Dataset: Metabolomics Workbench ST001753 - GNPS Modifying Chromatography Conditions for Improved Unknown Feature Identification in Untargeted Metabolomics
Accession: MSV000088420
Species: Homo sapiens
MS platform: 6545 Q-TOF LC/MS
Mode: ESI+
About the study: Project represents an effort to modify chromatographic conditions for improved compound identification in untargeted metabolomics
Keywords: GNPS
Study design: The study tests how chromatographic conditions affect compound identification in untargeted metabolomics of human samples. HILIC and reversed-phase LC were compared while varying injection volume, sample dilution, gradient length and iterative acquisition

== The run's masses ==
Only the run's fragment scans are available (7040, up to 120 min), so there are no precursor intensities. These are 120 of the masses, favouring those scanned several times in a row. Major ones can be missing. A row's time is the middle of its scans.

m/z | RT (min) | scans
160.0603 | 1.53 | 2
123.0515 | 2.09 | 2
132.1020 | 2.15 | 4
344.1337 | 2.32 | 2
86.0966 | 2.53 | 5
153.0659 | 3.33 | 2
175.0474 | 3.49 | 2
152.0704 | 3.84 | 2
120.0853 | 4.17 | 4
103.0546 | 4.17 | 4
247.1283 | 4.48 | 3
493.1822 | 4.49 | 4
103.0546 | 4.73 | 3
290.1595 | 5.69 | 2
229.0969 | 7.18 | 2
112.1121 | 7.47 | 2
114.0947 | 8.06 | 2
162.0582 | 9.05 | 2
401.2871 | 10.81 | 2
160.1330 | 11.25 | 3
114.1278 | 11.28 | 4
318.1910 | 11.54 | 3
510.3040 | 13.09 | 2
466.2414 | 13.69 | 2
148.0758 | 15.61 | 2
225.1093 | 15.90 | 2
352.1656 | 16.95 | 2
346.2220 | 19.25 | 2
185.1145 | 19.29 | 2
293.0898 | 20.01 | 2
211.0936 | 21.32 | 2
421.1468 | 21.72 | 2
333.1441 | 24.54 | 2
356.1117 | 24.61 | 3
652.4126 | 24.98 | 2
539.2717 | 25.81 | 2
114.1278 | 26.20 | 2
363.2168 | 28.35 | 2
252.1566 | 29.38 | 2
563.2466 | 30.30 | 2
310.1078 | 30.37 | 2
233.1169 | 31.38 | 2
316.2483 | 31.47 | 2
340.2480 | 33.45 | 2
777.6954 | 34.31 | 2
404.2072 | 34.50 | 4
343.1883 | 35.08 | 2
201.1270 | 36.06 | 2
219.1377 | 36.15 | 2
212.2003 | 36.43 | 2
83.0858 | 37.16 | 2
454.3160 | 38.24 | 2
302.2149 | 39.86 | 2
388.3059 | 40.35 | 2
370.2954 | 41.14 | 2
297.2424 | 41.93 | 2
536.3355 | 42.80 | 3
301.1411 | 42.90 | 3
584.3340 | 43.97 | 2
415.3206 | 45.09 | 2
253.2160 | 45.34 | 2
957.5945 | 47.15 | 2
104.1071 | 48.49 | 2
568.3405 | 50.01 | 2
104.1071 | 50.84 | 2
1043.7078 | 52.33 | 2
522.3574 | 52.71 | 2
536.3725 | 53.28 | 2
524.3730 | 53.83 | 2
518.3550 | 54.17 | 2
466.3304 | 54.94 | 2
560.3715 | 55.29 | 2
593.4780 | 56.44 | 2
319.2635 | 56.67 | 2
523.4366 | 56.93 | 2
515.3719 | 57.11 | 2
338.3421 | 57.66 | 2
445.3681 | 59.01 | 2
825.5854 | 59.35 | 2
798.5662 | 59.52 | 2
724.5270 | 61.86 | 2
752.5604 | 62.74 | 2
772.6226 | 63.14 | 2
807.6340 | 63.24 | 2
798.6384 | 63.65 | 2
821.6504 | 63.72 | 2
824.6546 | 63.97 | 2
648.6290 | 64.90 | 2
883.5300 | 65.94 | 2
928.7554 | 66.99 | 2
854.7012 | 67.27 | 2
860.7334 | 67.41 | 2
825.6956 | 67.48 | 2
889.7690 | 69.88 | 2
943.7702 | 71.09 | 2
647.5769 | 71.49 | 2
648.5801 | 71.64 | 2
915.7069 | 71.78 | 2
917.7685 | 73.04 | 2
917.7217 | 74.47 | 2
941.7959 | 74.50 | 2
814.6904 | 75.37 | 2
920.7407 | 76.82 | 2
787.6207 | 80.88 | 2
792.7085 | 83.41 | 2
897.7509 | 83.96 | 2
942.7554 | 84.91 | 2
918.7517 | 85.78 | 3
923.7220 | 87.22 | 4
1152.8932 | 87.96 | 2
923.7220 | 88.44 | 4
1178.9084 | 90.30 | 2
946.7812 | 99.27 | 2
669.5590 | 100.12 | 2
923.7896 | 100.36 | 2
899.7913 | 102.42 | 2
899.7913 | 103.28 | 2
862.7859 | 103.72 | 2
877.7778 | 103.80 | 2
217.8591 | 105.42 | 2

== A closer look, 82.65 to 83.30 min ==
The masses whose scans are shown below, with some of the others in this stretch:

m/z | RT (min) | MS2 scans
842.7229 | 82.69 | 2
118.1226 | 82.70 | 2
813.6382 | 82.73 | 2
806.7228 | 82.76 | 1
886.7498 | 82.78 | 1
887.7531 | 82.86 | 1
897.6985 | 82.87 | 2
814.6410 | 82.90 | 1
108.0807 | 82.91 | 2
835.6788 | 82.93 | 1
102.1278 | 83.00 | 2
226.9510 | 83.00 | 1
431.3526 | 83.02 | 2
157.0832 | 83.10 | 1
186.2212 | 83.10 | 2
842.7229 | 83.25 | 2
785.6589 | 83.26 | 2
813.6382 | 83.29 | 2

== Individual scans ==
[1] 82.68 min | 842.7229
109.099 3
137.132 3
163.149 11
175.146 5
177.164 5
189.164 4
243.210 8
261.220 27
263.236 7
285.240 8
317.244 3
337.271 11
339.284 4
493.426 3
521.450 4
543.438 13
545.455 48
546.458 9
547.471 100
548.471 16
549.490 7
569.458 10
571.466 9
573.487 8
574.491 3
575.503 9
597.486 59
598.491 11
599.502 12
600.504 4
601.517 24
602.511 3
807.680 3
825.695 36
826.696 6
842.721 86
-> Level 3: TG 50:5 | C53H92O6 | [M+NH4]+.
Fragment ions: 163.149 = C12H19+; 177.164 = C13H21+; 243.210 = C18H27+; 261.220 = C18H29O+; 263.236 = C18H31O+; 337.271 = C21H37O3+; 543.438 = C35H59O4+; 545.455 = C35H61O4+; 547.471 = C35H63O4+; 573.487 = C37H65O4+; 575.503 = C37H67O4+; 597.486 = C39H65O4+; 599.502 = C39H67O4+; 601.517 = C39H69O4+; 825.695 = C53H93O6+ (loss of NH3); 842.721 = C53H96NO6+ (precursor)

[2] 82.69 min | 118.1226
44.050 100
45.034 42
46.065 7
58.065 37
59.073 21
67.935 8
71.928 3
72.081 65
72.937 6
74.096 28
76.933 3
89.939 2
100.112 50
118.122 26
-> Neutral formula C6H15NO ([M+H]+); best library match N,N-Diethylethanolamine, SMILES CCN(CC)CCO. (Organonitrogen compounds).
Fragment ions: 44.050 = C2H6N+ (loss of C4H10O); 45.034 = C2H5O+ (loss of C4H11N); 46.065 = C2H8N+ (loss of C4H8O); 58.065 = C3H8N+ (loss of C3H8O); 72.081 = C4H10N+ (loss of C2H6O); 74.096 = C4H12N+ (loss of C2H4O); 100.112 = C6H14N+ (loss of H2O); 118.122 = C6H16NO+ (precursor)

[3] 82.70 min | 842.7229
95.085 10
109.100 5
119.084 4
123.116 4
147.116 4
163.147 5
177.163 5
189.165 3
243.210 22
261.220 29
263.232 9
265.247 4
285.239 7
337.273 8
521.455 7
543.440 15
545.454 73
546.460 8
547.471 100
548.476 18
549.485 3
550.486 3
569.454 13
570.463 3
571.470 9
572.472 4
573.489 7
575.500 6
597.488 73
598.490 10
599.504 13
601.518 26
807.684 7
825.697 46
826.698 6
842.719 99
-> Lipid: TG 50:5 (C53H92O6, [M+NH4]+). Sum composition; the individual chains are not resolved.
Fragment ions: 95.085 = C7H11+; 147.116 = C11H15+; 163.147 = C12H19+; 177.163 = C13H21+; 243.210 = C18H27+; 261.220 = C18H29O+; 337.273 = C21H37O3+; 521.455 = C33H61O4+; 543.440 = C35H59O4+; 545.454 = C35H61O4+; 547.471 = C35H63O4+; 569.454 = C37H61O4+; 571.470 = C37H63O4+; 573.489 = C37H65O4+; 575.500 = C37H67O4+; 597.488 = C39H65O4+; 599.504 = C39H67O4+; 601.518 = C39H69O4+; 807.684 = C53H91O5+ (loss of H2O + NH3); 825.697 = C53H93O6+ (loss of NH3); 842.719 = C53H96NO6+ (precursor)

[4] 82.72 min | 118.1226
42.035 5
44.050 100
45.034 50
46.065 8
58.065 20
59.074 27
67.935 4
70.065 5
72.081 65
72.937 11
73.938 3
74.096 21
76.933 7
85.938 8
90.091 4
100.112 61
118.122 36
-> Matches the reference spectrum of N,N-Diethylethanolamine. Formula C6H15NO, ion [M+H]+, structure CCN(CC)CCO. Class: Organic nitrogen compounds > Organonitrogen compounds.
Fragment ions: 44.050 = C2H6N+ (loss of C4H10O); 45.034 = C2H5O+ (loss of C4H11N); 46.065 = C2H8N+ (loss of C4H8O); 58.065 = C3H8N+ (loss of C3H8O); 70.065 = C4H8N+; 72.081 = C4H10N+ (loss of C2H6O); 74.096 = C4H12N+ (loss of C2H4O); 100.112 = C6H14N+ (loss of H2O); 118.122 = C6H16NO+ (precursor)

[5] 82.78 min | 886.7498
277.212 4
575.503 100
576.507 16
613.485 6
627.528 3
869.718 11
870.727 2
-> Tentative composition C55H100NO7+.
Fragment ions: 575.503 = C37H67O4+; 869.718 = C55H97O7+ (loss of NH3)

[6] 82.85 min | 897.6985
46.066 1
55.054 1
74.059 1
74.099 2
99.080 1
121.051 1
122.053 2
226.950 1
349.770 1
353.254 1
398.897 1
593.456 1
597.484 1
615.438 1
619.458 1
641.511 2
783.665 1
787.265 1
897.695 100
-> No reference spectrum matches. No formula scored well. Small ions: 99.080 C6H11O+, 55.054 C4H7+, 46.066 C2H8N+.

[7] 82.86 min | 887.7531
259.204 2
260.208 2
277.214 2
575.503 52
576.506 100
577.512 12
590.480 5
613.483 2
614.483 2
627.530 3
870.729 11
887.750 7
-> Composition C55H100NO7+; not identified further. The selected precursor is its M+1 isotope peak.

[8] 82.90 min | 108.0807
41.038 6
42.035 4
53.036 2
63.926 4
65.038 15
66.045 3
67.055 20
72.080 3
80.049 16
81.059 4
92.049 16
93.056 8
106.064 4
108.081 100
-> [M+H]+, C7H9N, Cc1cccc(C)n1, 2,6-Dimethylpyridine [level 2]. Compound class: Pyridines and derivatives.
Fragment ions: 41.038 = C3H5+ (loss of C4H5N); 42.035 = C2H4N+ (loss of C5H6); 65.038 = C5H5+ (loss of C2H5N); 80.049 = C5H6N+ (loss of C2H4); 92.049 = C6H6N+ (loss of CH4); 93.056 = C6H7N+•; 108.081 = C7H10N+ (precursor)

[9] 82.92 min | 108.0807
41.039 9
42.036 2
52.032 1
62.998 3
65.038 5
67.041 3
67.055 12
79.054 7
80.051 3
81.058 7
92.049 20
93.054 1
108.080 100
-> Composition C7H10N+; not identified further. Class: Pyridines and derivatives.
Fragment ions: 41.039 = C3H5+ (loss of C4H5N); 65.038 = C5H5+ (loss of C2H5N); 67.055 = C5H7+ (loss of C2H3N); 79.054 = C6H7+ (loss of CH3N); 92.049 = C6H6N+ (loss of CH4); 108.080 = C7H10N+ (precursor)

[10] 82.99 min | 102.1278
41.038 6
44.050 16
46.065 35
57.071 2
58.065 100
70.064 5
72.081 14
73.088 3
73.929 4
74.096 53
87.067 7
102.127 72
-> [M+H]+ of C6H15N; a weak lead is Triethylamine, CCN(CC)CC or something close to it. Class: Organonitrogen compounds.
Fragment ions: 41.038 = C3H5+; 44.050 = C2H6N+ (loss of C4H10); 46.065 = C2H8N+ (loss of C4H8); 58.065 = C3H8N+ (loss of C3H8); 72.081 = C4H10N+ (loss of C2H6); 74.096 = C4H12N+ (loss of C2H4); 102.127 = C6H16N+ (precursor)
Chance of each structure for C6H15N [M+H]+: 47% Triethylamine, CCN(CC)CC; 53% not listed

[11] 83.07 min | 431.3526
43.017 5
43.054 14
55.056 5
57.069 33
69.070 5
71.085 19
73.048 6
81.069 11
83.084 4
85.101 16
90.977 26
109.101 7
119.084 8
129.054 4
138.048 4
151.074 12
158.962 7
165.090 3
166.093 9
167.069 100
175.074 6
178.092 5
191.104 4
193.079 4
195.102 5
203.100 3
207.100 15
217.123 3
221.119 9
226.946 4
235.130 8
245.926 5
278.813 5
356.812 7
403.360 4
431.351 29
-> Tentative composition C28H47O3+.
Fragment ions: 43.017 = C2H3O+; 43.054 = C3H7+; 57.069 = C4H9+; 69.070 = C5H9+; 71.085 = C5H11+; 81.069 = C6H9+; 83.084 = C6H11+; 85.101 = C6H13+; 109.101 = C8H13+; 129.054 = C6H9O3+; 167.069 = C9H11O3+; 195.102 = C11H15O3+; 431.351 = C28H47O3+ (precursor)
Chance of each structure for C28H46O3 [M+H]+: 14% CC(=CCC1=C(O)C(C)=C(C)C(=O)C1=O)CCCC(C)CCCC(C)CCCC(C)C; 14% CC1=C(C)C2=C(CCC(C)(CCCC(C)CCCC(C)CCCC(C)C)O2)C(=O)C1=O; 4% COC1=C(CC=C(C)CCCC(C)CCCC(C)CCCC(C)C)C(=O)C(C)=CC1=O; 68% not listed

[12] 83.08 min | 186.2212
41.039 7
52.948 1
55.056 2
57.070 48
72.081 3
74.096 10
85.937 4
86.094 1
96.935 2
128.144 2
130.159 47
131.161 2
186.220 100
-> Composition C12H28N+; not identified further. Class: Organonitrogen compounds.
Fragment ions: 41.039 = C3H5+; 57.070 = C4H9+; 72.081 = C4H10N+; 74.096 = C4H12N+; 130.159 = C8H20N+ (loss of C4H8); 186.220 = C12H28N+ (precursor)

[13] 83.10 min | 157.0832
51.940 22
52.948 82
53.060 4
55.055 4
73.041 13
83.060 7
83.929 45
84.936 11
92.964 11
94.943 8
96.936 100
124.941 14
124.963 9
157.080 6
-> Reads as inorganic or metal-containing ion.

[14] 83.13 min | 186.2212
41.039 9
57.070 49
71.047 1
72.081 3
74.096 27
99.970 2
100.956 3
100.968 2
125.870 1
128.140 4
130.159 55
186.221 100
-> Composition C12H28N+; not identified further. Class: Organonitrogen compounds.
Fragment ions: 41.039 = C3H5+; 57.070 = C4H9+; 72.081 = C4H10N+; 74.096 = C4H12N+; 130.159 = C8H20N+ (loss of C4H8); 186.221 = C12H28N+ (precursor)

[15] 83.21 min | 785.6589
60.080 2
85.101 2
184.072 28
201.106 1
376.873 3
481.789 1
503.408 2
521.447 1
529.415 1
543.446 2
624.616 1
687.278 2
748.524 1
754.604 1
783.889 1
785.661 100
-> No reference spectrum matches. No formula scored well. Small ions: 85.101 C6H13+, 60.080 C3H10N+.

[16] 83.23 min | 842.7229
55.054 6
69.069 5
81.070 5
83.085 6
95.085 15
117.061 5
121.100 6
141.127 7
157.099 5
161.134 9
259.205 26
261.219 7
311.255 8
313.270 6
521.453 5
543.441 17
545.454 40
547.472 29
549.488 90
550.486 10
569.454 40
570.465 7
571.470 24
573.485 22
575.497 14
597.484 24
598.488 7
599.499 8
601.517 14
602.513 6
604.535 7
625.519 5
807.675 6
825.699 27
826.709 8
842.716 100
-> Lipid: TG 50:5 (C53H92O6, [M+NH4]+).
Fragment ions: 55.054 = C4H7+; 69.069 = C5H9+; 81.070 = C6H9+; 83.085 = C6H11+; 95.085 = C7H11+; 141.127 = C9H17O+; 259.205 = C18H27O+; 543.441 = C35H59O4+; 545.454 = C35H61O4+; 547.472 = C35H63O4+; 549.488 = C35H65O4+; 569.454 = C37H61O4+; 571.470 = C37H63O4+; 573.485 = C37H65O4+; 597.484 = C39H65O4+; 599.499 = C39H67O4+; 601.517 = C39H69O4+; 602.513 = C38H68NO4+; 625.519 = C41H69O4+; 825.699 = C53H93O6+ (loss of NH3); 842.716 = C53H96NO6+ (precursor)

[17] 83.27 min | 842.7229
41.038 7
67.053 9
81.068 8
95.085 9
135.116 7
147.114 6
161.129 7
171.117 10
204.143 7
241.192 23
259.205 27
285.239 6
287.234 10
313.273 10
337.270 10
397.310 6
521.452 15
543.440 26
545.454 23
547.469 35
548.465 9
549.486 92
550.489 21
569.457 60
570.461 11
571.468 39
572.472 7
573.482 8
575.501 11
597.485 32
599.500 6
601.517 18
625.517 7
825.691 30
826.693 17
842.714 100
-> Lipid: TG 50:5 (C53H92O6, [M+NH4]+).
Fragment ions: 41.038 = C3H5+; 95.085 = C7H11+; 135.116 = C10H15+; 171.117 = C13H15+; 259.205 = C18H27O+; 313.273 = C19H37O3+; 397.310 = C27H41O2+; 543.440 = C35H59O4+; 545.454 = C35H61O4+; 547.469 = C35H63O4+; 548.465 = C34H62NO4+; 549.486 = C35H65O4+; 569.457 = C37H61O4+; 575.501 = C37H67O4+; 597.485 = C39H65O4+; 599.500 = C39H67O4+; 601.517 = C39H69O4+; 625.517 = C41H69O4+; 826.693 = C52H92NO6+ (loss of CH4); 842.714 = C53H96NO6+ (precursor)

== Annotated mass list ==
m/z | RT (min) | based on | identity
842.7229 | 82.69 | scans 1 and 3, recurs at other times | TG 50:5, C53H92O6 [M+NH4]+ (perhaps background, or a peak's tail)
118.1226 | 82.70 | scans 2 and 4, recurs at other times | putatively N,N-Diethylethanolamine, C6H15NO [M+H]+, usually a lab contaminant (perhaps background, or a peak's tail)
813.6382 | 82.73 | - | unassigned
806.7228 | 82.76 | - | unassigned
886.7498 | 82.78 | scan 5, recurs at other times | tentatively C55H100NO7+ (perhaps background, or a peak's tail)
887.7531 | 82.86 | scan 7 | perhaps an isotope peak of C55H100NO7+
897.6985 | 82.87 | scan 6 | unassigned
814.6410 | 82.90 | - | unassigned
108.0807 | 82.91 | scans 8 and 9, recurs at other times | putatively 2,6-Dimethylpyridine, C7H9N [M+H]+, usually a lab contaminant (perhaps background, or a peak's tail)
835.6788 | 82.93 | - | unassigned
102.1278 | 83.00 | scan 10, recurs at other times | tentatively Triethylamine or an isomer, C6H15N [M+H]+, usually a lab contaminant (perhaps background, or a peak's tail)
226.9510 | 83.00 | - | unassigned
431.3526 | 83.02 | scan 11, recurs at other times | tentatively C28H47O3+ (perhaps background, or a peak's tail)
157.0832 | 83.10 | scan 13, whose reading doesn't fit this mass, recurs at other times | unassigned (perhaps background, or a peak's tail)
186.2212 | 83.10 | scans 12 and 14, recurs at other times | C12H28N+ (perhaps background, or a peak's tail)
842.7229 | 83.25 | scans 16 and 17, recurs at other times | TG 50:5, C53H92O6 [M+NH4]+ (perhaps background, or a peak's tail)
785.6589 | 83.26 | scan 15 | unassigned
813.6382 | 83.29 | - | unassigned